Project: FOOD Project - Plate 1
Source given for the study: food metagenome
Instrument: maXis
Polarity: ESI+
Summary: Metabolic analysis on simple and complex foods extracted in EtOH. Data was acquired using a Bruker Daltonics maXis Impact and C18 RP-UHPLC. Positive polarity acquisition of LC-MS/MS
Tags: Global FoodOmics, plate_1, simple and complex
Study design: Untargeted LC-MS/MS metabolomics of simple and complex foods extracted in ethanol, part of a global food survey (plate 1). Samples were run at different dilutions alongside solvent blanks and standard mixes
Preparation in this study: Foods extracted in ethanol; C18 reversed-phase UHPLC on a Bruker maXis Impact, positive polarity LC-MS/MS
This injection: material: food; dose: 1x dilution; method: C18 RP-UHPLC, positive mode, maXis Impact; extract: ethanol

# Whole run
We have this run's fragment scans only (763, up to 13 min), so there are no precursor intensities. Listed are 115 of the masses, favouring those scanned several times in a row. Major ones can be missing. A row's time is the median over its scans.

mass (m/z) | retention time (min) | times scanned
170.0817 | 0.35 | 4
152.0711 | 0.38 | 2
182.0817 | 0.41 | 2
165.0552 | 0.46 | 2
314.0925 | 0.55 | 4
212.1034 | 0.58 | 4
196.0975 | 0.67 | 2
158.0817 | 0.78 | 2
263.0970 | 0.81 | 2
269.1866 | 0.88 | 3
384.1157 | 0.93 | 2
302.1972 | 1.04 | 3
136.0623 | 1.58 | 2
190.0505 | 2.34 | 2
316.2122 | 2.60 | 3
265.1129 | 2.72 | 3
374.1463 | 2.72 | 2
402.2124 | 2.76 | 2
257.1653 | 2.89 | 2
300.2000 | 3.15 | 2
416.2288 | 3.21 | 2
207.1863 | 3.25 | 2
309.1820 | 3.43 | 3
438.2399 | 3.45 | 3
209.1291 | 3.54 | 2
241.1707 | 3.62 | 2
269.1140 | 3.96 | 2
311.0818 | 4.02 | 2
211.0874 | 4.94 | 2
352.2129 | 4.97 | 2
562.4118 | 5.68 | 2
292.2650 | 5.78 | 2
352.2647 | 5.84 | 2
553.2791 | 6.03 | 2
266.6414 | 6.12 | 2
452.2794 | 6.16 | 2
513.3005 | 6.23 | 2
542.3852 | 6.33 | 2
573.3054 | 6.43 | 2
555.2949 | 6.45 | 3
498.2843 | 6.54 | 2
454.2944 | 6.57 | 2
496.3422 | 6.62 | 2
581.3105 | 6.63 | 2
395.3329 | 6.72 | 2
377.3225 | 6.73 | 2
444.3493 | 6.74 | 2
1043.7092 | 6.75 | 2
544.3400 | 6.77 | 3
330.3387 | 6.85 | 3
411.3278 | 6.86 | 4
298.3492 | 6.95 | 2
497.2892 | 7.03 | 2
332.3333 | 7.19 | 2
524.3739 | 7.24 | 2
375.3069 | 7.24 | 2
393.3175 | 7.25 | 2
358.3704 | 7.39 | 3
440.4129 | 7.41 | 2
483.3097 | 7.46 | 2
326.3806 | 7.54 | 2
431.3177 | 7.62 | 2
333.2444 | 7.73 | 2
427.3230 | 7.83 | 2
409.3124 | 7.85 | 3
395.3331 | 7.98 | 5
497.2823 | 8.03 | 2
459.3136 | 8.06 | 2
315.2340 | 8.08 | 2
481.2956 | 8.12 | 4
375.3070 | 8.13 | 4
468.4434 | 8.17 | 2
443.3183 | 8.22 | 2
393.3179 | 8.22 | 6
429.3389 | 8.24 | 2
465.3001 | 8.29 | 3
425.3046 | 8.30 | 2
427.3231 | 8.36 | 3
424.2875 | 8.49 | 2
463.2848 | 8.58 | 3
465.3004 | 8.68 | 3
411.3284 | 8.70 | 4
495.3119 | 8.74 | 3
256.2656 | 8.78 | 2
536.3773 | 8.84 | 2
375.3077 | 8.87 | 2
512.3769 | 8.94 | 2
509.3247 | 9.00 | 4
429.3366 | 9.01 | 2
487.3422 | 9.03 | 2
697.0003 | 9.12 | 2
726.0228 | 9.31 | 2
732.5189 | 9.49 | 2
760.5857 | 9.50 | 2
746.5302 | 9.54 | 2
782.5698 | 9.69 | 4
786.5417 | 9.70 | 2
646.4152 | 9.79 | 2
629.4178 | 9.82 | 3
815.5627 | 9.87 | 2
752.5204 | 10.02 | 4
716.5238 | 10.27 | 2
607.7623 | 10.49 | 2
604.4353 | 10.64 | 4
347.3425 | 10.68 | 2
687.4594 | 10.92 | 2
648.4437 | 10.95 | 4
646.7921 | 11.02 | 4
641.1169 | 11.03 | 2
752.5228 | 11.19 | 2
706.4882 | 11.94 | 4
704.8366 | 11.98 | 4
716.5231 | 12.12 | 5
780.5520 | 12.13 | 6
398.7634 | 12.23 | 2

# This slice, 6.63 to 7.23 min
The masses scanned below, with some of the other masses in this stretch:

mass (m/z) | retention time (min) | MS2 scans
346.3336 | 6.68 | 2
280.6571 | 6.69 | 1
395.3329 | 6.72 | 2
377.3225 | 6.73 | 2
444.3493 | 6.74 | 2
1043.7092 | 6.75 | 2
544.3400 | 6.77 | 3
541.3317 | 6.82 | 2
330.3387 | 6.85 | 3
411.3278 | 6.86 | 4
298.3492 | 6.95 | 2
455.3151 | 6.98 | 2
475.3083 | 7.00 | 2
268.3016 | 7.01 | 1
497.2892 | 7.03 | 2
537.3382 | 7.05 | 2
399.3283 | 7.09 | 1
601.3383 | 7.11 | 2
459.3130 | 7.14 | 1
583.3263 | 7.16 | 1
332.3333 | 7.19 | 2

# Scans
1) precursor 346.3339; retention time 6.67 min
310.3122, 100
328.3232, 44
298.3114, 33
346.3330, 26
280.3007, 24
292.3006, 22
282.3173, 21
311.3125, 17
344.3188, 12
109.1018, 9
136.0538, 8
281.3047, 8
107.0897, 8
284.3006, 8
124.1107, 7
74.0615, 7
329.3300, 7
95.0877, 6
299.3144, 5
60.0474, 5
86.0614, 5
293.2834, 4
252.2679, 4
Ion C20H44NO3+, likely [M+H]+ of C20H43NO3; structure open.
Fragment ions:
- 346.3330 C20H44NO3+ (precursor)
- 328.3232 C20H42NO2+ (H2O lost)
- 310.3122 C20H40NO+ (2 H2O lost)
- 298.3114 C19H40NO+ (CH4O2 lost)
- 293.2834 C20H37O+ (2 H2O + NH3 lost)
- 292.3006 C20H38N+ (3 H2O lost)
- 282.3173 C19H40N+ (CH2O2 + H2O lost)
- 280.3007 C19H38N+
- 109.1018 C8H13+

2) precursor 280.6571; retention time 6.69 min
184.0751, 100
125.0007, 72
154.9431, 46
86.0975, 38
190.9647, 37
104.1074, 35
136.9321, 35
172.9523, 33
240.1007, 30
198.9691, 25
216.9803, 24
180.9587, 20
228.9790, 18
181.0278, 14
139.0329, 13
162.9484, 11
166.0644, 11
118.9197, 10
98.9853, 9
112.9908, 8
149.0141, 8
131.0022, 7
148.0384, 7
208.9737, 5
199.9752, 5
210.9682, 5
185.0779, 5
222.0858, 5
Reads as inorganic or metal-containing ion. This scan alone may not settle the call.

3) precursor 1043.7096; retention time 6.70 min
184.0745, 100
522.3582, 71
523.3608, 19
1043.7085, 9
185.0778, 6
The ion is C52H105N2O14P2+. Class: Glycerophospholipids.
Fragment ions:
- 1043.7085 C52H105N2O14P2+ (precursor)
- 184.0745 C5H15NO4P+

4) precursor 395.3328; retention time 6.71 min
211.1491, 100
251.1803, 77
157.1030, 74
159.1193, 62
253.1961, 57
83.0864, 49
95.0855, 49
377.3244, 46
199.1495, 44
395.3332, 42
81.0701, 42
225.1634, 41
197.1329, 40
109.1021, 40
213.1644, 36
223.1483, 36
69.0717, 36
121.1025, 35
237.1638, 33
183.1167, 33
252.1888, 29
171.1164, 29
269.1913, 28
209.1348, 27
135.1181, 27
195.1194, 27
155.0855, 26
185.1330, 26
The ion is C28H43O+. Class: Steroids and steroid derivatives.
Possible structures (probability):
- Cerevisterol, CC(C)C(C)C=CC(C)C1CCC2C3=CC(O)C4(O)CC(O)CCC4(C)C3CCC21C as [M+H-2H2O]+, p=0.16
- ergosta-5,7,22,24(28)-tetraen-3beta-ol, C=C(C=CC(C)C1CCC2C3=CC=C4CC(O)CCC4(C)C3CCC21C)C(C)C as [M+H]+, p=0.14
- 2beta,3beta,12alpha-trihydroxyergosta-7,22-diene, CC(C)C(C)C=CC(C)C1CCC2C3=CCC4CC(O)C(O)CC4(C)C3CC(O)C21C as [M+H-2H2O]+, p=0.06
- none of these, p=0.64
Fragment ions:
- 395.3332 C28H43O+ (precursor)
- 269.1913 C19H25O+ (C9H18 lost)
- 253.1961 C19H25+ (C9H18O lost)
- 252.1888 C19H24+•
- 251.1803 C19H23+ (C9H20O lost)
- 237.1638 C18H21+ (C10H22O lost)
- 225.1634 C17H21+ (C11H22O lost)
- 223.1483 C17H19+ (C11H24O lost)
- 213.1644 C16H21+ (C12H22O lost)
- 211.1491 C16H19+ (C12H24O lost)
- 199.1495 C15H19+ (C13H24O lost)
- 197.1329 C15H17+ (C13H26O lost)
- 185.1330 C14H17+
- 183.1167 C14H15+
- 171.1164 C13H15+
- 155.0855 C12H11+
- 135.1181 C10H15+
- 121.1025 C9H13+
- 109.1021 C8H13+
- 95.0855 C7H11+
- 83.0864 C6H11+
- 81.0701 C6H9+

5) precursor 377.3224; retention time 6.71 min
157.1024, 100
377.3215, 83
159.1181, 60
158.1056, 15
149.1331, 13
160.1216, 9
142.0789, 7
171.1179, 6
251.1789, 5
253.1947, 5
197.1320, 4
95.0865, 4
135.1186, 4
Ion formula probably C28H41+.
Fragment ions:
- 377.3215 C28H41+ (precursor)
- 253.1947 C19H25+ (C9H16 lost)
- 251.1789 C19H23+ (C9H18 lost)
- 197.1320 C15H17+ (C13H24 lost)
- 171.1179 C13H15+
- 159.1181 C12H15+
- 157.1024 C12H13+
- 149.1331 C11H17+
- 95.0865 C7H11+

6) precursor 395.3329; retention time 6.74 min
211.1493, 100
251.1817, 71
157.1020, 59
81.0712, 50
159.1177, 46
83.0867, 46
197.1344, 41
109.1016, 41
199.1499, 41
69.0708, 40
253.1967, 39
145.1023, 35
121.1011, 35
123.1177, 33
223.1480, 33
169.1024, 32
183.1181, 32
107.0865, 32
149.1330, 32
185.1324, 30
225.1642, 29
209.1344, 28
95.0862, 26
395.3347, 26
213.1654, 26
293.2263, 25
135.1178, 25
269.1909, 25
The ion is C28H43O+. Class: Steroids and steroid derivatives.
Possible structures (probability):
- Cerevisterol, CC(C)C(C)C=CC(C)C1CCC2C3=CC(O)C4(O)CC(O)CCC4(C)C3CCC21C as [M+H-2H2O]+, p=0.16
- ergosta-5,7,22,24(28)-tetraen-3beta-ol, C=C(C=CC(C)C1CCC2C3=CC=C4CC(O)CCC4(C)C3CCC21C)C(C)C as [M+H]+, p=0.14
- 2beta,3beta,12alpha-trihydroxyergosta-7,22-diene, CC(C)C(C)C=CC(C)C1CCC2C3=CCC4CC(O)C(O)CC4(C)C3CC(O)C21C as [M+H-2H2O]+, p=0.06
- none of these, p=0.64
Fragment ions:
- 395.3347 C28H43O+ (precursor)
- 293.2263 C22H29+ (C6H14O lost)
- 269.1909 C19H25O+ (C9H18 lost)
- 253.1967 C19H25+ (C9H18O lost)
- 225.1642 C17H21+ (C11H22O lost)
- 223.1480 C17H19+ (C11H24O lost)
- 213.1654 C16H21+ (C12H22O lost)
- 211.1493 C16H19+ (C12H24O lost)
- 185.1324 C14H17+
- 183.1181 C14H15+
- 169.1024 C13H13+
- 159.1177 C12H15+
- 157.1020 C12H13+
- 149.1330 C11H17+
- 145.1023 C11H13+
- 135.1178 C10H15+
- 123.1177 C9H15+
- 121.1011 C9H13+
- 109.1016 C8H13+
- 107.0865 C8H11+
- 95.0862 C7H11+
- 83.0867 C6H11+
- 69.0708 C5H9+

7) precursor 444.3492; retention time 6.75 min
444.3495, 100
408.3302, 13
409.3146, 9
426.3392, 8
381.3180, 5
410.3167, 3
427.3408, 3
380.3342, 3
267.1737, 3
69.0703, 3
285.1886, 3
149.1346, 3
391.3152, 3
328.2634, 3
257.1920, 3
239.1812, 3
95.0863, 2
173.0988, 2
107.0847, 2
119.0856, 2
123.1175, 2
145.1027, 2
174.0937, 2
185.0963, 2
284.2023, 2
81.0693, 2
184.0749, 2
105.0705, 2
Ion formula probably C28H46NO3+.

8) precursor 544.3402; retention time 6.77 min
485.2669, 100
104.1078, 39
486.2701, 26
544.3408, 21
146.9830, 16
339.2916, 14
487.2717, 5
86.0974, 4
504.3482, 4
Ion C26H52NNaO7P+, likely [M+Na]+ of C26H52NO7P; structure open. Class: Glycerophospholipids.
Fragment ions:
- 504.3482 C26H51NO6P+ (HNaO lost)
- 485.2669 C23H43NaO7P+ (C3H9N lost)
- 339.2916 C21H39O3+
- 146.9830 C2H5NaO4P+
- 104.1078 C5H14NO+
- 86.0974 C5H12N+

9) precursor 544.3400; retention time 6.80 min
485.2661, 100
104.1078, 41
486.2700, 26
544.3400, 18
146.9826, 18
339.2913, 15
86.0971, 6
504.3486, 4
Ion C26H52NNaO7P+, likely [M+Na]+ of C26H52NO7P; structure open. Class: Glycerophospholipids.
Fragment ions:
- 544.3400 C26H52NNaO7P+ (precursor)
- 504.3486 C26H51NO6P+ (HNaO lost)
- 485.2661 C23H43NaO7P+ (C3H9N lost)
- 339.2913 C21H39O3+
- 146.9826 C2H5NaO4P+
- 104.1078 C5H14NO+
- 86.0971 C5H12N+

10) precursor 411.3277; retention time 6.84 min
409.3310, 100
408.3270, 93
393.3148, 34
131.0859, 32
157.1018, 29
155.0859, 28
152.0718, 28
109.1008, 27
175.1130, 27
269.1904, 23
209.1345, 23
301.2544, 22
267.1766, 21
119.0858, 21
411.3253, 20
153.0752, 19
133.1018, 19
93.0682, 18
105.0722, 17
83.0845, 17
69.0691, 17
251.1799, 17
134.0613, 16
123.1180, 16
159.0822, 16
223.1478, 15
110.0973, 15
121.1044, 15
Ion formula probably C28H43O2+. This scan alone may not settle the call.

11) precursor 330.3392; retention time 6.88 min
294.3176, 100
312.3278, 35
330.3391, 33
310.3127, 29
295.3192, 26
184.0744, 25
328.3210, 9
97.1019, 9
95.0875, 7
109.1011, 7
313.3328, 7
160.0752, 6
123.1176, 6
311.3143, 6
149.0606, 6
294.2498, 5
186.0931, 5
Ion C20H44NO2+, likely [M+H]+ of C20H43NO2; structure open.
Fragment ions:
- 330.3391 C20H44NO2+ (precursor)
- 312.3278 C20H42NO+ (H2O lost)
- 294.3176 C20H40N+ (2 H2O lost)
- 123.1176 C9H15+
- 109.1011 C8H13+
- 97.1019 C7H13+

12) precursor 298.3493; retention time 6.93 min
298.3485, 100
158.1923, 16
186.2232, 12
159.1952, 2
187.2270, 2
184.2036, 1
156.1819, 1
Ion formula probably C20H44N+. This scan alone may not settle the call.

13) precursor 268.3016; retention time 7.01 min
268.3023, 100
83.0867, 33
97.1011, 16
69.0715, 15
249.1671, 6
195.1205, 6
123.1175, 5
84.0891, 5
Small ions: 97.1011 C7H13+. No formula scored well. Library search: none.

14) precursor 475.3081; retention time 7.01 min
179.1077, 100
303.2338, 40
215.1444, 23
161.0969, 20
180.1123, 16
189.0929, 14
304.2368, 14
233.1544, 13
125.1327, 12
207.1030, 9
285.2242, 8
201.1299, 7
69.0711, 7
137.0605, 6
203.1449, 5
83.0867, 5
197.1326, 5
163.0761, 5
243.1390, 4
Ion formula probably C28H43O6+.
Fragment ions:
- 303.2338 C20H31O2+ (C8H12O4 lost)
- 243.1390 C16H19O2+
- 233.1544 C15H21O2+
- 215.1444 C15H19O+
- 207.1030 C12H15O3+
- 197.1326 C15H17+
- 179.1077 C11H15O2+
- 163.0761 C10H11O2+
- 161.0969 C11H13O+
- 137.0605 C8H9O2+
- 125.1327 C9H17+
- 83.0867 C6H11+
- 69.0711 C5H9+

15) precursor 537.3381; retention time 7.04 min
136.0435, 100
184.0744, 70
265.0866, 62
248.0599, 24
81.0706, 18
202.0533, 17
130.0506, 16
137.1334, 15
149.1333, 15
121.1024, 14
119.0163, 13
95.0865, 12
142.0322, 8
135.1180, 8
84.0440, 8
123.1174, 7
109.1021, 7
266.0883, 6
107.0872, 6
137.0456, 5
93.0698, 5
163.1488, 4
Small ions: 149.1333 C11H17+, 137.1334 C10H17+, 135.1180 C10H15+, 130.0506 C5H8NO3+, 123.1174 C9H15+, 109.1021 C8H13+, 95.0865 C7H11+, 84.0440 C4H6NO+, 81.0706 C6H9+. Ranked ion formulas (unconfirmed): C29H49N2O5S+ 0.25. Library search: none.

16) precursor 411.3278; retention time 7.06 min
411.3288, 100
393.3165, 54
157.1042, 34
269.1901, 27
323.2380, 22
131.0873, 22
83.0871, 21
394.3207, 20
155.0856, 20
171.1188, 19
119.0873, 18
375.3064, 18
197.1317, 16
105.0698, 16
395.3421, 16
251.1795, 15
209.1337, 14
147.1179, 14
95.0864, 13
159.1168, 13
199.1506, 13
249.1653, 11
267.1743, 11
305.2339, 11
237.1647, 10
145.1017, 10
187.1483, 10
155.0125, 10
Ion formula probably C28H43O2+. Class: Steroids and steroid derivatives.
Fragment ions:
- 411.3288 C28H43O2+ (precursor)
- 393.3165 C28H41O+ (H2O lost)
- 375.3064 C28H39+ (2 H2O lost)
- 323.2380 C23H31O+ (C5H12O lost)
- 269.1901 C19H25O+ (C9H18O lost)
- 267.1743 C19H23O+ (C9H20O lost)
- 251.1795 C19H23+ (C9H20O2 lost)
- 237.1647 C18H21+ (C10H22O2 lost)
- 209.1337 C16H17+
- 187.1483 C14H19+
- 159.1168 C12H15+
- 155.0856 C12H11+
- 147.1179 C11H15+
- 145.1017 C11H13+
- 105.0698 C8H9+
- 95.0864 C7H11+

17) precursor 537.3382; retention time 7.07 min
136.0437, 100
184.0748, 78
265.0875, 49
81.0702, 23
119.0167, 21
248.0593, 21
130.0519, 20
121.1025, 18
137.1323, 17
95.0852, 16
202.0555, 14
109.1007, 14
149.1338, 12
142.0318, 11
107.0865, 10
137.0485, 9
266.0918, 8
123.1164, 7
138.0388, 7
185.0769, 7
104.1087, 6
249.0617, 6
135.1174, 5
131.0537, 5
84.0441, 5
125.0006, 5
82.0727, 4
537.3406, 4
Small ions: 149.1338 C11H17+, 137.1323 C10H17+, 135.1174 C10H15+, 123.1164 C9H15+, 109.1007 C8H13+, 107.0865 C8H11+, 95.0852 C7H11+, 81.0702 C6H9+. No formula scored well. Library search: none.

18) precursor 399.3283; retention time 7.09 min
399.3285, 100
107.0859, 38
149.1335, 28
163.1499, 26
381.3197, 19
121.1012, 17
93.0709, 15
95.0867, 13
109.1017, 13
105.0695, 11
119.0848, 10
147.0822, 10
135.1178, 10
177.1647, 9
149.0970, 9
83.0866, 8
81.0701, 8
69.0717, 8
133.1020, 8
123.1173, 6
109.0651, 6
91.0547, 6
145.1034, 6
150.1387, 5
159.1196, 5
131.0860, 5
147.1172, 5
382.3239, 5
The ion is C27H43O2+.
Possible structures (probability):
- Calcitriol, C=C1C(=CC=C2CCCC3(C)C2CCC3C(C)CCCC(C)(C)O)CC(O)CC1O as [M+H-H2O]+, p=0.11
- CC(C)C(C)C=CC(C)C1CCC2C(=CC=C3CC(O)CCC3=O)CCCC21C as [M+H]+, p=0.07
- CC1=C(C=CC2=CCCC3(C)C2CCC3C(C)CCCC(C)C)CC(O)CC1=O as [M+H]+, p=0.06
- C=C1CCC(O)C(O)C1=CC=C1CCCC2(C)C1CCC2C(C)CCCC(C)(C)O as [M+H-H2O]+, p=0.05
- none of these, p=0.71
Fragment ions:
- 399.3285 C27H43O2+ (precursor)
- 177.1647 C13H21+
- 149.1335 C11H17+
- 149.0970 C10H13O+
- 147.1172 C11H15+
- 135.1178 C10H15+
- 133.1020 C10H13+
- 131.0860 C10H11+
- 123.1173 C9H15+
- 121.1012 C9H13+
- 109.1017 C8H13+
- 109.0651 C7H9O+
- 107.0859 C8H11+
- 105.0695 C8H9+
- 95.0867 C7H11+
- 93.0709 C7H9+
- 91.0547 C7H7+
- 83.0866 C6H11+
- 81.0701 C6H9+

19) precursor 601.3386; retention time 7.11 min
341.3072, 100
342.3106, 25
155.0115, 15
Likely the lipid LPI 18:0 (C27H53O12P, [M+H]+).
Fragment ions:
- 341.3072 C21H41O3+
- 155.0115 C3H8O5P+

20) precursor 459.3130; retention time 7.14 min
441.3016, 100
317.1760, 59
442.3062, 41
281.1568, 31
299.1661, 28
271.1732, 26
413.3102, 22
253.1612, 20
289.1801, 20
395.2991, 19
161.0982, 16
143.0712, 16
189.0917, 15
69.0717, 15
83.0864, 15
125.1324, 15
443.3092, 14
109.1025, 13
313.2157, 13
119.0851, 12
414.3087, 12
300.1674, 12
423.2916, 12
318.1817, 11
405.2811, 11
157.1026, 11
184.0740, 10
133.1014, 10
The ion is C28H43O5+.
Fragment ions:
- 441.3016 C28H41O4+ (H2O lost)
- 423.2916 C28H39O3+ (2 H2O lost)
- 405.2811 C28H37O2+ (3 H2O lost)
- 317.1760 C19H25O4+ (C9H18O lost)
- 313.2157 C21H29O2+ (C7H14O3 lost)
- 299.1661 C19H23O3+ (C9H20O2 lost)
- 289.1801 C18H25O3+ (C10H18O2 lost)
- 189.0917 C12H13O2+
- 157.1026 C12H13+
- 143.0712 C7H11O3+
- 133.1014 C10H13+
- 125.1324 C9H17+
- 119.0851 C9H11+
- 83.0864 C6H11+

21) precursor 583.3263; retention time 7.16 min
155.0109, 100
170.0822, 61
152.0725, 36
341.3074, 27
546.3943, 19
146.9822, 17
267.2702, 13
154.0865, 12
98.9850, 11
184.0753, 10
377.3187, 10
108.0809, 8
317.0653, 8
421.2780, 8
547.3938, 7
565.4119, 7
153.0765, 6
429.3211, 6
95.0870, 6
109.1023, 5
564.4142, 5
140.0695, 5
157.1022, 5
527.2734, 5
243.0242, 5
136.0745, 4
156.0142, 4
Likely the lipid LPI 18:0 (C27H53O12P, [M+H-H2O]+). This scan alone may not settle the call.
Fragment ions:
- 429.3211 C24H45O6+ (C3H7O5P lost)
- 377.3187 C21H46O3P+
- 341.3074 C21H41O3+
- 267.2702 C18H35O+
- 157.1022 C12H13+
- 155.0109 C3H8O5P+
- 109.1023 C8H13+
- 98.9850 H4O4P+

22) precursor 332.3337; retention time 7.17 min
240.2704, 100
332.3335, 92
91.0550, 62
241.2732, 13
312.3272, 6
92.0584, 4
Benzyl-dimethyl-tetradecylammonium, CCCCCCCCCCCCCC[N+](C)(C)Cc1ccccc1 or a close isomer (C23H42N, [M]+). Class: Benzene and substituted derivatives.
Fragment ions:
- 332.3335 C23H42N+ (precursor)
- 240.2704 C16H34N+ (C7H8 lost)
- 91.0550 C7H7+

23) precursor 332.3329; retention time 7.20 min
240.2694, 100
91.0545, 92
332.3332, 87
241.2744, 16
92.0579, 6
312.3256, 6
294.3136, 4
Benzyl-dimethyl-tetradecylammonium, CCCCCCCCCCCCCC[N+](C)(C)Cc1ccccc1 or a close isomer (C23H42N, [M]+). Class: Benzene and substituted derivatives.
Fragment ions:
- 332.3332 C23H42N+ (precursor)
- 240.2694 C16H34N+ (C7H8 lost)
- 91.0545 C7H7+

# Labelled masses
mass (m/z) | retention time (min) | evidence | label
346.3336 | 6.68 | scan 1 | probably C20H43NO3 [M+H]+
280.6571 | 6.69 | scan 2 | probably an inorganic or metal-containing ion
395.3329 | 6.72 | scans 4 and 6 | C28H43O+
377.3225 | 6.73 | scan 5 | tentatively C28H41+
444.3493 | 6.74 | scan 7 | tentatively C28H46NO3+
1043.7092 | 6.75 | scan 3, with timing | probably [2M+H]+ of the molecule that gives 544.3400 (C26H52NO7P)
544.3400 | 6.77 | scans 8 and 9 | probably C26H52NO7P [M+Na]+
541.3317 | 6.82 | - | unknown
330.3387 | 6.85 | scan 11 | probably C20H43NO2 [M+H]+
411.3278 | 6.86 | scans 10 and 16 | tentatively C28H43O2+
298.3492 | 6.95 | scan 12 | tentatively C20H44N+
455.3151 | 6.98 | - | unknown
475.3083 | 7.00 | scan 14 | tentatively C28H43O6+
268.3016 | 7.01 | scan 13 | unknown
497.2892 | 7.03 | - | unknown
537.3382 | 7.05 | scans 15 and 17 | unknown
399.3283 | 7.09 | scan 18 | C27H43O2+
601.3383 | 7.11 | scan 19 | likely LPI 18:0, C27H53O12P [M+H]+
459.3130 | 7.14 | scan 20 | C28H43O5+
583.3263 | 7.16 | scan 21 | likely LPI 18:0, C27H53O12P [M+H-H2O]+
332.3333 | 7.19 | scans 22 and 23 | Benzyl-dimethyl-tetradecylammonium or an isomer, C23H42N [M]+, usually a lab contaminant

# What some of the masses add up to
- At 6.77 min, 2 masses probably come from one molecule, C26H52NO7P: 544.3400 [M+Na]+ and 1043.7092 [2M+H]+.